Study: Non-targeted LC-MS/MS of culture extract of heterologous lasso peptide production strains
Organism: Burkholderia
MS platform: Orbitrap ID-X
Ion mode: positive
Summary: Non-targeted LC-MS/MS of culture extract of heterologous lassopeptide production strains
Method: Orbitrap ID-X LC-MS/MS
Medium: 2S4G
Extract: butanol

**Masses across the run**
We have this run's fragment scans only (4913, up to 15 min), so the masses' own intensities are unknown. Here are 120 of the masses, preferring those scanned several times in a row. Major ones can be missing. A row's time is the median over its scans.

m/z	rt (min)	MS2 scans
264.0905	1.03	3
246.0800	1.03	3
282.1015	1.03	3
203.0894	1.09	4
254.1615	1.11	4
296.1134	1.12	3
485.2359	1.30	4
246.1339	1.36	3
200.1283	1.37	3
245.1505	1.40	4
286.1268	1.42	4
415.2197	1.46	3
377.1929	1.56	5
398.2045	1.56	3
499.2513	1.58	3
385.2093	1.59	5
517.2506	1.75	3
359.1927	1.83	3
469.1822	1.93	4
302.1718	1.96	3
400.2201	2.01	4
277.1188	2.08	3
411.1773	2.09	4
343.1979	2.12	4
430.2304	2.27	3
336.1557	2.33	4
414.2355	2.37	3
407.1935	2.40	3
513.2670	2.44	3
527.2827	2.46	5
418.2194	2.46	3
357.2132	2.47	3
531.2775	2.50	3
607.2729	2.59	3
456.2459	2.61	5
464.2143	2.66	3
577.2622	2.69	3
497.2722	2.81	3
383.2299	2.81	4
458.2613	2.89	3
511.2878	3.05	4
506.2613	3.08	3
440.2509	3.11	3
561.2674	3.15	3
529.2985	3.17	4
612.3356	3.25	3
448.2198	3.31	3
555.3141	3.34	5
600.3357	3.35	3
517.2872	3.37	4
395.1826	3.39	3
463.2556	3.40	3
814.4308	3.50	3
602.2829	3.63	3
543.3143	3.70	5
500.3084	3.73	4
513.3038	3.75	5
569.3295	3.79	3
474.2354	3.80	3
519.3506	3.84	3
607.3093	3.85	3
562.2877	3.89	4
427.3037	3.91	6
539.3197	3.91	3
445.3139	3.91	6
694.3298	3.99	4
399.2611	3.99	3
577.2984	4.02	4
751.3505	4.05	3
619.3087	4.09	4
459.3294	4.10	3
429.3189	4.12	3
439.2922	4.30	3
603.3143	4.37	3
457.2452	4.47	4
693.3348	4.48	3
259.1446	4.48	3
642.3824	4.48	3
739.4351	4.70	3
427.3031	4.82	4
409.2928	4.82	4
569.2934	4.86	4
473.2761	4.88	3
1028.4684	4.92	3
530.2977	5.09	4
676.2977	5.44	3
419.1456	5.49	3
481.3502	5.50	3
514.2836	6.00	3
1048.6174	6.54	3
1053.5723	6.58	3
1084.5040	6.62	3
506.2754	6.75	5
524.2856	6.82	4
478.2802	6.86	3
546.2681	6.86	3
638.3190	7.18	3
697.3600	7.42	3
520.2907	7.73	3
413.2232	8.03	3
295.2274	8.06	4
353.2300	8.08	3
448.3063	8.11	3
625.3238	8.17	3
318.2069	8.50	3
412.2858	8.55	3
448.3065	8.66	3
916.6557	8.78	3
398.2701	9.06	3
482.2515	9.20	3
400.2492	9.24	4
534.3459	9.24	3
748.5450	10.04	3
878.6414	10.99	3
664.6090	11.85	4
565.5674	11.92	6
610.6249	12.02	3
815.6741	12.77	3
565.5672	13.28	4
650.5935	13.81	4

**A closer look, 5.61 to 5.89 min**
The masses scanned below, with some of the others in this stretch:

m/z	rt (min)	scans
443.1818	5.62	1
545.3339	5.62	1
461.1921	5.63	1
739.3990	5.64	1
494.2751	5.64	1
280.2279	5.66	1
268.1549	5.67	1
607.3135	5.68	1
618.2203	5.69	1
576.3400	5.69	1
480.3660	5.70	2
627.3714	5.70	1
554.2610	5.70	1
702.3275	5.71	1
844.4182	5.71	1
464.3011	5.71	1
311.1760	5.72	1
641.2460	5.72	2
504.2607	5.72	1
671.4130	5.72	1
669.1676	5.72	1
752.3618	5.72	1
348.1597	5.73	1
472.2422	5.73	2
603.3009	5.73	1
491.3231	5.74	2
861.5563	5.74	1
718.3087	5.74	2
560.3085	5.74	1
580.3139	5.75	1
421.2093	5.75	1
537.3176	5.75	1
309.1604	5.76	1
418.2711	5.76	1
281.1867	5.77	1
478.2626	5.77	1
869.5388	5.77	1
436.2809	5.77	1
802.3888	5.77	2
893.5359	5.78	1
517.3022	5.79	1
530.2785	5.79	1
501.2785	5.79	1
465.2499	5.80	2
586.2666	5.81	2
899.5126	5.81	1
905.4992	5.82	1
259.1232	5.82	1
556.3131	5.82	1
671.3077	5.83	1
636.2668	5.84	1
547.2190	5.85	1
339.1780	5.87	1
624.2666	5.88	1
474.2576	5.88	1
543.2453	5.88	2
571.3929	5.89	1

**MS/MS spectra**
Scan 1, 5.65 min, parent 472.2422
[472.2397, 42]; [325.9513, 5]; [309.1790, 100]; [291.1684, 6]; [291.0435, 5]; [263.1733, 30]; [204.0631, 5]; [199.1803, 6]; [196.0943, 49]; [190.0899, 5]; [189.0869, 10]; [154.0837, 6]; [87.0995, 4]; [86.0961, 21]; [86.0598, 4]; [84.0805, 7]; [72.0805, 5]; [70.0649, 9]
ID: Likely formula C23H35N3O6 ([M+Na]+, ion C23H35N3NaO6+). (p = 0.96).
Peak assignments: m/z 472.2397 precursor; m/z 309.1790 C14H26N2NaO4+ (C9H9NO2 lost); m/z 291.1684 C14H24N2NaO3+ (C9H11NO3 lost); m/z 263.1733 C13H24N2NaO2+; m/z 204.0631 C9H11NNaO3+; m/z 199.1803 C11H23N2O+; m/z 196.0943 C8H15NNaO3+; m/z 189.0869 C7H13N2O4+; m/z 154.0837 C6H13NNaO2+; m/z 86.0961 C5H12N+; m/z 86.0598 C4H8NO+; m/z 84.0805 C5H10N+; m/z 72.0805 C4H10N+; m/z 70.0649 C4H8N+

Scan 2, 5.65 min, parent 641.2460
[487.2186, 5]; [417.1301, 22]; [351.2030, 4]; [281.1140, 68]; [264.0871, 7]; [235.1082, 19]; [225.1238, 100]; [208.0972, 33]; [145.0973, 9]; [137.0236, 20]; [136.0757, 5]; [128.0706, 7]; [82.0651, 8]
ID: Likely formula C31H36N4O11 ([M+H]+, ion C31H37N4O11+). (p = 0.99).
Peak assignments: m/z 417.1301 C20H21N2O8+; m/z 351.2030 C17H27N4O4+; m/z 281.1140 C13H17N2O5+; m/z 264.0871 C13H14NO5+; m/z 235.1082 C12H15N2O3+; m/z 225.1238 C11H17N2O3+; m/z 208.0972 C11H14NO3+; m/z 145.0973 C6H13N2O2+; m/z 137.0236 C7H5O3+; m/z 136.0757 C8H10NO+; m/z 128.0706 C6H10NO2+; m/z 82.0651 C5H8N+

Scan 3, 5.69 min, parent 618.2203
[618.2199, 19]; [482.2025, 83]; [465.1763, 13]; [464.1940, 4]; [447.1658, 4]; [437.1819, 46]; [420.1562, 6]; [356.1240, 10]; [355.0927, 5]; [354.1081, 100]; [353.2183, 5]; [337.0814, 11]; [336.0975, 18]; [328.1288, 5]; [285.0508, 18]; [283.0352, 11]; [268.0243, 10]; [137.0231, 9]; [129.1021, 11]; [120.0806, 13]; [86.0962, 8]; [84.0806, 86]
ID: Low-mass fragments fit 129.1021 C6H13N2O+, 120.0806 C8H10N+, 86.0962 C5H12N+, 84.0806 C5H10N+. Possible markers: 84.0806 (lysine or pipecolate immonium). Candidate ion formulas, none certain: C31H32N5O9+, score 0.12. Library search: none.

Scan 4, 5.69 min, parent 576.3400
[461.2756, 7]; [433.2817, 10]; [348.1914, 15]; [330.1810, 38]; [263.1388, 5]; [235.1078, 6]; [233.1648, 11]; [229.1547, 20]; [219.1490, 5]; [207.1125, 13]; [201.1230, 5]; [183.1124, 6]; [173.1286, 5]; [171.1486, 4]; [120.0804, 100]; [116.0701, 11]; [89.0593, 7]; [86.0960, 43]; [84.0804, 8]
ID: Likely formula C29H45N5O7 ([M+H]+, ion C29H46N5O7+). (p = 0.97). Likely class: Polypeptides.
Peak assignments: m/z 461.2756 C24H37N4O5+ (C5H9NO2 lost); m/z 433.2817 C23H37N4O4+ (C6H9NO3 lost); m/z 348.1914 C18H26N3O4+; m/z 330.1810 C18H24N3O3+; m/z 263.1388 C14H19N2O3+; m/z 235.1078 C12H15N2O3+; m/z 233.1648 C14H21N2O+; m/z 229.1547 C11H21N2O3+; m/z 219.1490 C13H19N2O+; m/z 207.1125 C11H15N2O2+; m/z 201.1230 C9H17N2O3+; m/z 183.1124 C9H15N2O2+; m/z 173.1286 C8H17N2O2+; m/z 171.1486 C9H19N2O+; m/z 120.0804 C8H10N+; m/z 116.0701 C5H10NO2+; m/z 86.0960 C5H12N+; m/z 84.0804 C5H10N+
Structure candidates for C29H45N5O7 [M+H]+, most likely first: CCC(C)C(NC(=O)C(CC(C)C)NC(=O)C(CO)NC(=O)C(N)Cc1ccccc1)C(=O)N1CCCC1C(=O)O (in silico), p=6%; CCC(C)C(NC(=O)C(N)Cc1ccccc1)C(=O)NC(CO)C(=O)NC(C(=O)N1CCCC1C(=O)O)C(C)CC (in silico), p=4%; other, p=90%

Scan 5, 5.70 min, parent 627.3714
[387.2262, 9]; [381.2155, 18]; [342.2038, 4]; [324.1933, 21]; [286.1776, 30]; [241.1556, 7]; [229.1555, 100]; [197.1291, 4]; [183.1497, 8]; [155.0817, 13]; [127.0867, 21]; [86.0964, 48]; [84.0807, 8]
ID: Likely formula C29H50N6O9 ([M+H]+, ion C29H51N6O9+). (p = 0.95).
Peak assignments: m/z 381.2155 C20H31NO6+•; m/z 241.1556 C12H21N2O3+; m/z 229.1555 C11H21N2O3+; m/z 197.1291 C10H17N2O2+; m/z 183.1497 C10H19N2O+; m/z 155.0817 C7H11N2O2+; m/z 127.0867 C6H11N2O+; m/z 86.0964 C5H12N+; m/z 84.0807 C5H10N+

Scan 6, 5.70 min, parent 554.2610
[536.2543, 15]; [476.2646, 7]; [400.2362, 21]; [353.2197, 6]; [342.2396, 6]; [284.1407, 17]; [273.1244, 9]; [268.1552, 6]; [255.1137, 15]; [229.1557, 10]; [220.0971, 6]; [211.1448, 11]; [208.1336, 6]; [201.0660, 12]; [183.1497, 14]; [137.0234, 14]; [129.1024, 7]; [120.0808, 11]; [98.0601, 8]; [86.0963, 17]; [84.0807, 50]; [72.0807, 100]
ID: Low-mass fragments fit 129.1024 C6H13N2O+, 120.0808 C8H10N+, 98.0601 C5H8NO+, 86.0963 C5H12N+, 84.0807 C5H10N+, 72.0807 C4H10N+. Possible markers: 86.0963 (leucine or isoleucine immonium), 84.0807 (lysine or pipecolate immonium). Candidate ion formulas, none certain: C28H36N5O7+, score 0.15. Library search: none.

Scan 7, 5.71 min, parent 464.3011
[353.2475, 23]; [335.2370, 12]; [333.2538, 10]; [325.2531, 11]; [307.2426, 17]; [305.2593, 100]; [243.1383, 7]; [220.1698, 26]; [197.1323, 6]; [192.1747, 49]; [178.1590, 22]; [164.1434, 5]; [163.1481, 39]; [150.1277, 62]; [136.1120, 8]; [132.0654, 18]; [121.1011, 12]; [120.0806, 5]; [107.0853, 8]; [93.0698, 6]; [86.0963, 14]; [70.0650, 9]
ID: Likely formula C26H41NO6 ([M+H]+, ion C26H42NO6+). (p = 0.77).
Peak assignments: m/z 353.2475 C24H33O2+; m/z 335.2370 C24H31O+; m/z 325.2531 C23H33O+ (C3H9NO5 lost); m/z 307.2426 C23H31+; m/z 243.1383 C16H19O2+; m/z 220.1698 C14H22NO+; m/z 197.1323 C15H17+; m/z 192.1747 C13H22N+; m/z 178.1590 C12H20N+; m/z 164.1434 C11H18N+; m/z 163.1481 C12H19+; m/z 150.1277 C10H16N+; m/z 136.1120 C9H14N+; m/z 132.0654 C5H10NO3+; m/z 121.1011 C9H13+; m/z 120.0806 C8H10N+; m/z 107.0853 C8H11+; m/z 93.0698 C7H9+; m/z 86.0963 C5H12N+; m/z 70.0650 C4H8N+
Structure candidates for C26H41NO6 [M+H]+, most likely first: CC(CCC(=O)NCC(=O)O)C1CCC2C3C(O)CC4CC(O)CCC4(C)C3CC(=O)C12C (in silico), p=17%; other, p=83%

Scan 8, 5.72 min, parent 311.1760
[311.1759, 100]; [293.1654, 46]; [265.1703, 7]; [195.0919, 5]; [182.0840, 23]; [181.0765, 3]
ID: Likely formula C19H22N2O2 ([M+H]+, ion C19H23N2O2+). (p = 0.94).
Peak assignments: m/z 311.1759 precursor; m/z 293.1654 C19H21N2O+ (H2O lost); m/z 265.1703 C18H21N2+ (CH2O2 lost); m/z 195.0919 C13H11N2+ (C6H12O2 lost); m/z 182.0840 C12H10N2+•; m/z 181.0765 C12H9N2+ (C7H14O2 lost)
Structure candidates for C19H22N2O2 [M+H]+, most likely first: O=C(O)CCCCCCCc1nccc2c1[nH]c1ccccc12 (in silico), p=17%; 9-cyclopenta[f]indazol-3-ylnonanoic acid, O=C(O)CCCCCCCCC1=NN=c2cc3c(cc21)=CC=C3, p=12%; other, p=71%

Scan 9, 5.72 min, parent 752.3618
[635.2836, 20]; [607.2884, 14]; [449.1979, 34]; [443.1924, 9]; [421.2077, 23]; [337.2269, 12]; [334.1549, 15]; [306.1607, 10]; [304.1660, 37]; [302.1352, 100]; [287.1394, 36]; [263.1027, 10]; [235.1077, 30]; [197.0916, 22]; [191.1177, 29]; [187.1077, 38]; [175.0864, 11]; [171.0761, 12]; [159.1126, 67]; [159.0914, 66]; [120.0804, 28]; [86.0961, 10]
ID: Ion formula probably C37H50N7O10+. (p = 0.59).
Peak assignments: m/z 449.1979 C16H29N6O9+; m/z 337.2269 C22H29N2O+; m/z 334.1549 C20H20N3O2+; m/z 306.1607 C19H20N3O+; m/z 304.1660 C16H22N3O3+; m/z 287.1394 C16H19N2O3+; m/z 263.1027 C13H15N2O4+; m/z 235.1077 C12H15N2O3+; m/z 197.0916 C9H13N2O3+; m/z 191.1177 C11H15N2O+; m/z 187.1077 C8H15N2O3+; m/z 175.0864 C10H11N2O+; m/z 171.0761 C7H11N2O3+; m/z 159.1126 C7H15N2O2+; m/z 159.0914 C10H11N2+; m/z 120.0804 C8H10N+; m/z 86.0961 C5H12N+

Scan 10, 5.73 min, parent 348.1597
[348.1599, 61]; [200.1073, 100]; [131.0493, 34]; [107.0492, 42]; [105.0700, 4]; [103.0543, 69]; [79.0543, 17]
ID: Precursor ion composition C22H22NO3+; no structure assigned.
Peak assignments: m/z 348.1599 precursor; m/z 200.1073 C13H14NO+ (C9H8O2 lost); m/z 131.0493 C9H7O+; m/z 107.0492 C7H7O+; m/z 105.0700 C8H9+; m/z 103.0543 C8H7+; m/z 79.0543 C6H7+

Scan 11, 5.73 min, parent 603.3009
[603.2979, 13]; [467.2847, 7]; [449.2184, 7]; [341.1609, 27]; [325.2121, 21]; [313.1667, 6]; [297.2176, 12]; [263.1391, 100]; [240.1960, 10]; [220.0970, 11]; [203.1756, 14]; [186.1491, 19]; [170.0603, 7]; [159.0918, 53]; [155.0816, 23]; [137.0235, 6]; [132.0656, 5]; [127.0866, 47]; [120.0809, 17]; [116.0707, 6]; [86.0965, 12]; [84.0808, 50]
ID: Low-mass fragments fit 159.0918 C10H11N2+, 155.0816 C7H11N2O2+, 132.0656 C5H10NO3+, 127.0866 C6H11N2O+, 120.0809 C8H10N+, 116.0707 C5H10NO2+, 86.0965 C5H12N+, 84.0808 C5H10N+. Possible markers: 159.0918 (tryptophan immonium), 120.0809 (phenylalanine immonium), 84.0808 (lysine or pipecolate immonium). No formula scored well. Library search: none.

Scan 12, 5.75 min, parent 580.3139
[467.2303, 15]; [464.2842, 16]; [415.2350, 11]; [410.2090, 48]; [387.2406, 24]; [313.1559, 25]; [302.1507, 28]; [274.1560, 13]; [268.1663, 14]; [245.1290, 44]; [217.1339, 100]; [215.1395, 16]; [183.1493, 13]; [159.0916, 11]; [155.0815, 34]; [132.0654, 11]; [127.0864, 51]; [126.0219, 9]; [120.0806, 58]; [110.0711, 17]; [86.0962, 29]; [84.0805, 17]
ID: Likely formula C31H41N5O6 ([M+H]+, ion C31H42N5O6+). (p = 0.99).
Peak assignments: m/z 415.2350 C22H31N4O4+ (C9H11NO2 lost); m/z 313.1559 C18H21N2O3+; m/z 302.1507 C16H20N3O3+; m/z 274.1560 C15H20N3O2+; m/z 268.1663 C13H22N3O3+; m/z 245.1290 C14H17N2O2+; m/z 217.1339 C13H17N2O+; m/z 215.1395 C10H19N2O3+; m/z 183.1493 C10H19N2O+; m/z 159.0916 C10H11N2+; m/z 155.0815 C7H11N2O2+; m/z 132.0654 C5H10NO3+; m/z 127.0864 C6H11N2O+; m/z 120.0806 C8H10N+; m/z 110.0711 C5H8N3+; m/z 86.0962 C5H12N+; m/z 84.0805 C5H10N+

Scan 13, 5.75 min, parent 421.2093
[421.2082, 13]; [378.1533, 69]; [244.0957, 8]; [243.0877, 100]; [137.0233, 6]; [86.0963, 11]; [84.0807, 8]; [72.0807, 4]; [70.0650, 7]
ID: Low-mass fragments fit 86.0963 C5H12N+, 84.0807 C5H10N+, 70.0650 C4H8N+. No formula scored well. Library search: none.

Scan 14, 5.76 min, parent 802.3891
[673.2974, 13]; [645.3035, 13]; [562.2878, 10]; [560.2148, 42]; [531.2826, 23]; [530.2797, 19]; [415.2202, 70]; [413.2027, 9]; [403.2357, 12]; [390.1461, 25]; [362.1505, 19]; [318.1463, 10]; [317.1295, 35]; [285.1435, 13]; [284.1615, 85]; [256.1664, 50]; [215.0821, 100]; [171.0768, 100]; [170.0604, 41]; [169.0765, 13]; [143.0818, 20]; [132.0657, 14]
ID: Likely formula C40H51N9O9 ([M+H]+, ion C40H52N9O9+). This scan alone may not settle the call. (p = 0.83).
Peak assignments: m/z 673.2974 C35H41N6O8+ (C5H11N3O lost); m/z 560.2148 C29H30N5O7+; m/z 362.1505 C21H20N3O3+; m/z 318.1463 C17H16N7+; m/z 256.1664 C12H22N3O3+; m/z 215.0821 C12H11N2O2+; m/z 171.0768 C7H11N2O3+; m/z 170.0604 C11H8NO+; m/z 169.0765 C11H9N2+; m/z 143.0818 C6H11N2O2+; m/z 132.0657 C5H10NO3+

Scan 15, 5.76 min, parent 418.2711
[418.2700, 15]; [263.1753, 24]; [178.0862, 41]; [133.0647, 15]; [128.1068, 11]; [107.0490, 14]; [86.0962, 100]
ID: The ion is C23H36N3O4+. Another ion of the same compound would help confirm this. (p = 0.92).
Peak assignments: m/z 418.2700 precursor; m/z 263.1753 C15H23N2O2+ (C8H13NO2 lost); m/z 178.0862 C10H12NO2+; m/z 133.0647 C9H9O+; m/z 128.1068 C7H14NO+; m/z 107.0490 C7H7O+; m/z 86.0962 C5H12N+

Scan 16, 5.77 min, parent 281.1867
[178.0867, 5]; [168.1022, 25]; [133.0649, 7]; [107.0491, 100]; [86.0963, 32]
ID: Candidate ion formulas, none certain: C15H25N2O3+, score 0.86. If right, neutral C15H24N2O3, [M+H]+. Assuming C15H25N2O3+: peaks explained: 178.0867 C10H12NO2+, 168.1022 C9H14NO2+, 133.0649 C9H9O+, 107.0491 C7H7O+, 86.0963 C5H12N+. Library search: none.

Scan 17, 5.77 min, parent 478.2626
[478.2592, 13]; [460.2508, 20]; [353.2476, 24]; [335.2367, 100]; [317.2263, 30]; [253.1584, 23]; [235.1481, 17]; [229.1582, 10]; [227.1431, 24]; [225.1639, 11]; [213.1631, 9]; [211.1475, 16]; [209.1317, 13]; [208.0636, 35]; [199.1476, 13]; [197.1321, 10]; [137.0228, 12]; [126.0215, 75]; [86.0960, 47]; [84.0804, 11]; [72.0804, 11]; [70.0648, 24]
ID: The ion is C26H40NO5S+. (p = 1.00).
Peak assignments: m/z 478.2592 precursor; m/z 460.2508 C26H38NO4S+ (H2O lost); m/z 353.2476 C24H33O2+ (C2H7NO3S lost); m/z 335.2367 C24H31O+; m/z 317.2263 C24H29+; m/z 253.1584 C18H21O+; m/z 235.1481 C18H19+; m/z 229.1582 C16H21O+; m/z 227.1431 C16H19O+; m/z 225.1639 C17H21+; m/z 213.1631 C16H21+; m/z 211.1475 C16H19+; m/z 209.1317 C16H17+; m/z 208.0636 C7H14NO4S+; m/z 199.1476 C15H19+; m/z 197.1321 C15H17+; m/z 137.0228 C7H5O3+; m/z 126.0215 C2H8NO3S+; m/z 86.0960 C5H12N+; m/z 84.0804 C5H10N+; m/z 72.0804 C4H10N+; m/z 70.0648 C4H8N+

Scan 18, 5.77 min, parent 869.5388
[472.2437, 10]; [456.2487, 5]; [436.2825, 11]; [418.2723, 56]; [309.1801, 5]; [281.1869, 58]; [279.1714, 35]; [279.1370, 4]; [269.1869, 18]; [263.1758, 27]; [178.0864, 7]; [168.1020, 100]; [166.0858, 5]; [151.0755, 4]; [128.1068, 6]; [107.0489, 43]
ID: Low-mass fragments fit 128.1068 C7H14NO+, 107.0489 C7H7O+. No formula scored well. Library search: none.

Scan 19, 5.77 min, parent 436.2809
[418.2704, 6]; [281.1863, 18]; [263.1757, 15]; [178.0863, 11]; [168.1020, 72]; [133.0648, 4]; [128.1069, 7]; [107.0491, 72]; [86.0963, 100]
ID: Likely formula C23H37N3O5 ([M+H]+, ion C23H38N3O5+). (p = 1.00).
Peak assignments: m/z 418.2704 C23H36N3O4+ (H2O lost); m/z 281.1863 C15H25N2O3+ (C8H13NO2 lost); m/z 263.1757 C15H23N2O2+ (C8H15NO3 lost); m/z 178.0863 C10H12NO2+; m/z 168.1020 C9H14NO2+; m/z 133.0648 C9H9O+; m/z 128.1069 C7H14NO+; m/z 107.0491 C7H7O+; m/z 86.0963 C5H12N+

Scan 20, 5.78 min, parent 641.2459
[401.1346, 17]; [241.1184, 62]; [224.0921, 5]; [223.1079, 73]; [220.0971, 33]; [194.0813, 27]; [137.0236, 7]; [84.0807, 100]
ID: Likely formula C31H36N4O11 ([M+H]+, ion C31H37N4O11+). (p = 0.99).
Peak assignments: m/z 401.1346 C20H21N2O7+; m/z 241.1184 C11H17N2O4+; m/z 224.0921 C11H14NO4+; m/z 223.1079 C11H15N2O3+; m/z 220.0971 C12H14NO3+; m/z 194.0813 C10H12NO3+; m/z 137.0236 C7H5O3+; m/z 84.0807 C5H10N+
Structure candidates for C31H36N4O11 [M+H]+, most likely first: O=C(NCCCCC(NC(=O)c1cccc(O)c1O)C(=O)NCCC(O)CNC(=O)c1cccc(O)c1O)c1cccc(O)c1O (in silico), p=9%; O=C(NCCCCC(NC(=O)c1cccc(O)c1O)C(=O)NCCC(CO)NC(=O)c1cccc(O)c1O)c1cccc(O)c1O (in silico), p=4%; other, p=87%

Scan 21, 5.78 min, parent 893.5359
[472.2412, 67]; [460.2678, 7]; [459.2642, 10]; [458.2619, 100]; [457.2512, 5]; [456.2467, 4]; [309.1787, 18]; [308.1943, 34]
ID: Comes out with scan 19, and together they fit one molecule, C23H37N3O5, as [M+H]+ there and [2M+Na]+ here. The ion is then C46H74N6NaO10+.
Peak assignments: m/z 308.1943 C14H27N3NaO3+

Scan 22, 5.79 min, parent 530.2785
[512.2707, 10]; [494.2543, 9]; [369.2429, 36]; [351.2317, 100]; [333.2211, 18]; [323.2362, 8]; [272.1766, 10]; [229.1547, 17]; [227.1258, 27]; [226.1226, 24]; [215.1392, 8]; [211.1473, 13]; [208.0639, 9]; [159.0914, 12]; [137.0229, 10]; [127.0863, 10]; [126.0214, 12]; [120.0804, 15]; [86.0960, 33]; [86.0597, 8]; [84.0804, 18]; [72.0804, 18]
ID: Likely formula C26H43NO8S ([M+H]+, ion C26H44NO8S+). (p = 0.93).
Peak assignments: m/z 369.2429 C24H33O3+; m/z 351.2317 C24H31O2+; m/z 333.2211 C24H29O+; m/z 323.2362 C23H31O+; m/z 226.1226 C15H16NO+; m/z 211.1473 C16H19+; m/z 208.0639 C7H14NO4S+; m/z 137.0229 C7H5O3+; m/z 126.0214 C2H8NO3S+; m/z 120.0804 C8H10N+; m/z 86.0960 C5H12N+; m/z 86.0597 C4H8NO+; m/z 84.0804 C5H10N+; m/z 72.0804 C4H10N+

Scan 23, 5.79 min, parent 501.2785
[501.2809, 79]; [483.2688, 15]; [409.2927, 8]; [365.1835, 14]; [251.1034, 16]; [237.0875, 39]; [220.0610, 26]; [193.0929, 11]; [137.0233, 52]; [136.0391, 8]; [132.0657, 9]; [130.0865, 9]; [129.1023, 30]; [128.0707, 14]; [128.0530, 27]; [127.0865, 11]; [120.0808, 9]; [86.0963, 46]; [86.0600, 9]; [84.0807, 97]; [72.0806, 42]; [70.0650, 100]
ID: Precursor loses H2O to 483.2688. Candidate ion formulas, none certain: C28H41N2O4S+, score 0.79. If right, neutral C28H40N2O4S, [M+H]+. Assuming C28H41N2O4S+: assigned ions: 483.2688 C28H39N2O3S+, 251.1034 C12H15N2O4+, 237.0875 C11H13N2O4+, 220.0610 C11H10NO4+, 137.0233 C7H5O3+, 136.0391 C7H6NO2+, 132.0657 C5H10NO3+, 130.0865 C6H12NO2+, 129.1023 C6H13N2O+, 128.0707 C6H10NO2+, 128.0530 C6H10NS+, 127.0865 C6H11N2O+, 120.0808 C8H10N+, 86.0963 C5H12N+, 86.0600 C4H8NO+, 84.0807 C5H10N+, 72.0806 C4H10N+, 70.0650 C4H8N+. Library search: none.

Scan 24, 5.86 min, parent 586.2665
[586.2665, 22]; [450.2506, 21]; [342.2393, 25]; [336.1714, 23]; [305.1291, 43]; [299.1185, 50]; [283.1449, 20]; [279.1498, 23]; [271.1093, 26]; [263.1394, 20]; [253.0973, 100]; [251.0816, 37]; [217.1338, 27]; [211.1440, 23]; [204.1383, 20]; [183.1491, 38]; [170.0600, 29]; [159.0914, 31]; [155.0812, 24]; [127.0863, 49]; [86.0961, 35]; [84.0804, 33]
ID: Likely formula C32H35N5O6 ([M+H]+, ion C32H36N5O6+). This scan alone may not settle the call. (p = 0.84).
Peak assignments: m/z 586.2665 precursor; m/z 450.2506 C25H32N5O3+ (C7H4O3 lost); m/z 336.1714 C20H22N3O2+; m/z 305.1291 C19H17N2O2+; m/z 299.1185 C20H15N2O+; m/z 283.1449 C17H19N2O2+; m/z 279.1498 C18H19N2O+; m/z 263.1394 C14H19N2O3+; m/z 253.0973 C15H13N2O2+; m/z 251.0816 C15H11N2O2+; m/z 217.1338 C13H17N2O+; m/z 211.1440 C11H19N2O2+; m/z 204.1383 C13H18NO+; m/z 183.1491 C10H19N2O+; m/z 170.0600 C11H8NO+; m/z 159.0914 C10H11N2+; m/z 155.0812 C7H11N2O2+; m/z 127.0863 C6H11N2O+; m/z 86.0961 C5H12N+; m/z 84.0804 C5H10N+

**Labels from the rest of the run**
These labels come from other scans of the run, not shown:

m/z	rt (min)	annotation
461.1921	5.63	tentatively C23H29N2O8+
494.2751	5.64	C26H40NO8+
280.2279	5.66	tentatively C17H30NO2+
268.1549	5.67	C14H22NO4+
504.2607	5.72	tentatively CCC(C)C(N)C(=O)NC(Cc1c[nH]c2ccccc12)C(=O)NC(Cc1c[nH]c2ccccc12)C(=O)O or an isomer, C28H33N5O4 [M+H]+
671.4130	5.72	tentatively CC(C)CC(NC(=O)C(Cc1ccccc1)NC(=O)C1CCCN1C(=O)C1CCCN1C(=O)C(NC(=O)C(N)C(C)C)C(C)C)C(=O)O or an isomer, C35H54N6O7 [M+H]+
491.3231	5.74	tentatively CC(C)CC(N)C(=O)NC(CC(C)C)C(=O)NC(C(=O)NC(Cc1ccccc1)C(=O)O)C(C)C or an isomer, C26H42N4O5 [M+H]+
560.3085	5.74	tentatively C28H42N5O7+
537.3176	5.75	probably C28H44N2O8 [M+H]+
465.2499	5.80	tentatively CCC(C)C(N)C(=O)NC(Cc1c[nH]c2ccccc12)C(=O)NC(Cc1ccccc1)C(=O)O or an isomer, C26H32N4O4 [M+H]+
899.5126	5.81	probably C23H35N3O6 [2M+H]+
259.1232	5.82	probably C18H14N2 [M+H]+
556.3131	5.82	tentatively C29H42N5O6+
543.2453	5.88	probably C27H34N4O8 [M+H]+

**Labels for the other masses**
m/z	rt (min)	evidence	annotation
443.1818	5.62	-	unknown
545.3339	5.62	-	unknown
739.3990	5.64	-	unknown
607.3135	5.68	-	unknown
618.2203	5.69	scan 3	unknown
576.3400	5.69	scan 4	probably C29H45N5O7 [M+H]+
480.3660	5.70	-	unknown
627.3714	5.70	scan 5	probably C29H50N6O9 [M+H]+
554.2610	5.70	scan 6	unknown
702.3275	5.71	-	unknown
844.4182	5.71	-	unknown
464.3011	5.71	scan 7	probably C26H41NO6 [M+H]+
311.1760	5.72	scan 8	probably C19H22N2O2 [M+H]+
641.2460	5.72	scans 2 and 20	probably C31H36N4O11 [M+H]+
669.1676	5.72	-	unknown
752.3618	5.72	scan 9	tentatively C37H50N7O10+
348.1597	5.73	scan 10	C22H22NO3+
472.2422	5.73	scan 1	probably C23H35N3O6 [M+Na]+
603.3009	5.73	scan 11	unknown
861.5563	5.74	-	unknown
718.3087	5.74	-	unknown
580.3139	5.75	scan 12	probably C31H41N5O6 [M+H]+
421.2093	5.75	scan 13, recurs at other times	unknown (perhaps background, or a peak's tail)
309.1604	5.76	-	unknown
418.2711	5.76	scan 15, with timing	probably [M+H-H2O]+ of the molecule that gives 436.2809 (C23H37N3O5)
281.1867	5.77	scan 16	unknown
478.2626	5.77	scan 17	C26H40NO5S+
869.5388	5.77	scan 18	unknown
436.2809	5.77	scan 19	probably C23H37N3O5 [M+H]+
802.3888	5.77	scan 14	probably C40H51N9O9 [M+H]+
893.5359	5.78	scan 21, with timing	probably [2M+Na]+ of the molecule that gives 436.2809 (C23H37N3O5)
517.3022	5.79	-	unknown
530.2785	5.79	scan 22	probably C26H43NO8S [M+H]+
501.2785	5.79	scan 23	unknown
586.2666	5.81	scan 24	probably C32H35N5O6 [M+H]+
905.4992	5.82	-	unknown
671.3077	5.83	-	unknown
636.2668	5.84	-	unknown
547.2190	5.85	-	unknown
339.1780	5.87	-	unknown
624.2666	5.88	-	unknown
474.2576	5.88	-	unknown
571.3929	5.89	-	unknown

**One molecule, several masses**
- At 5.77 min, 3 masses probably come from one molecule, C23H37N3O5: 436.2809 [M+H]+, 418.2711 [M+H-H2O]+ and 893.5359 [2M+Na]+.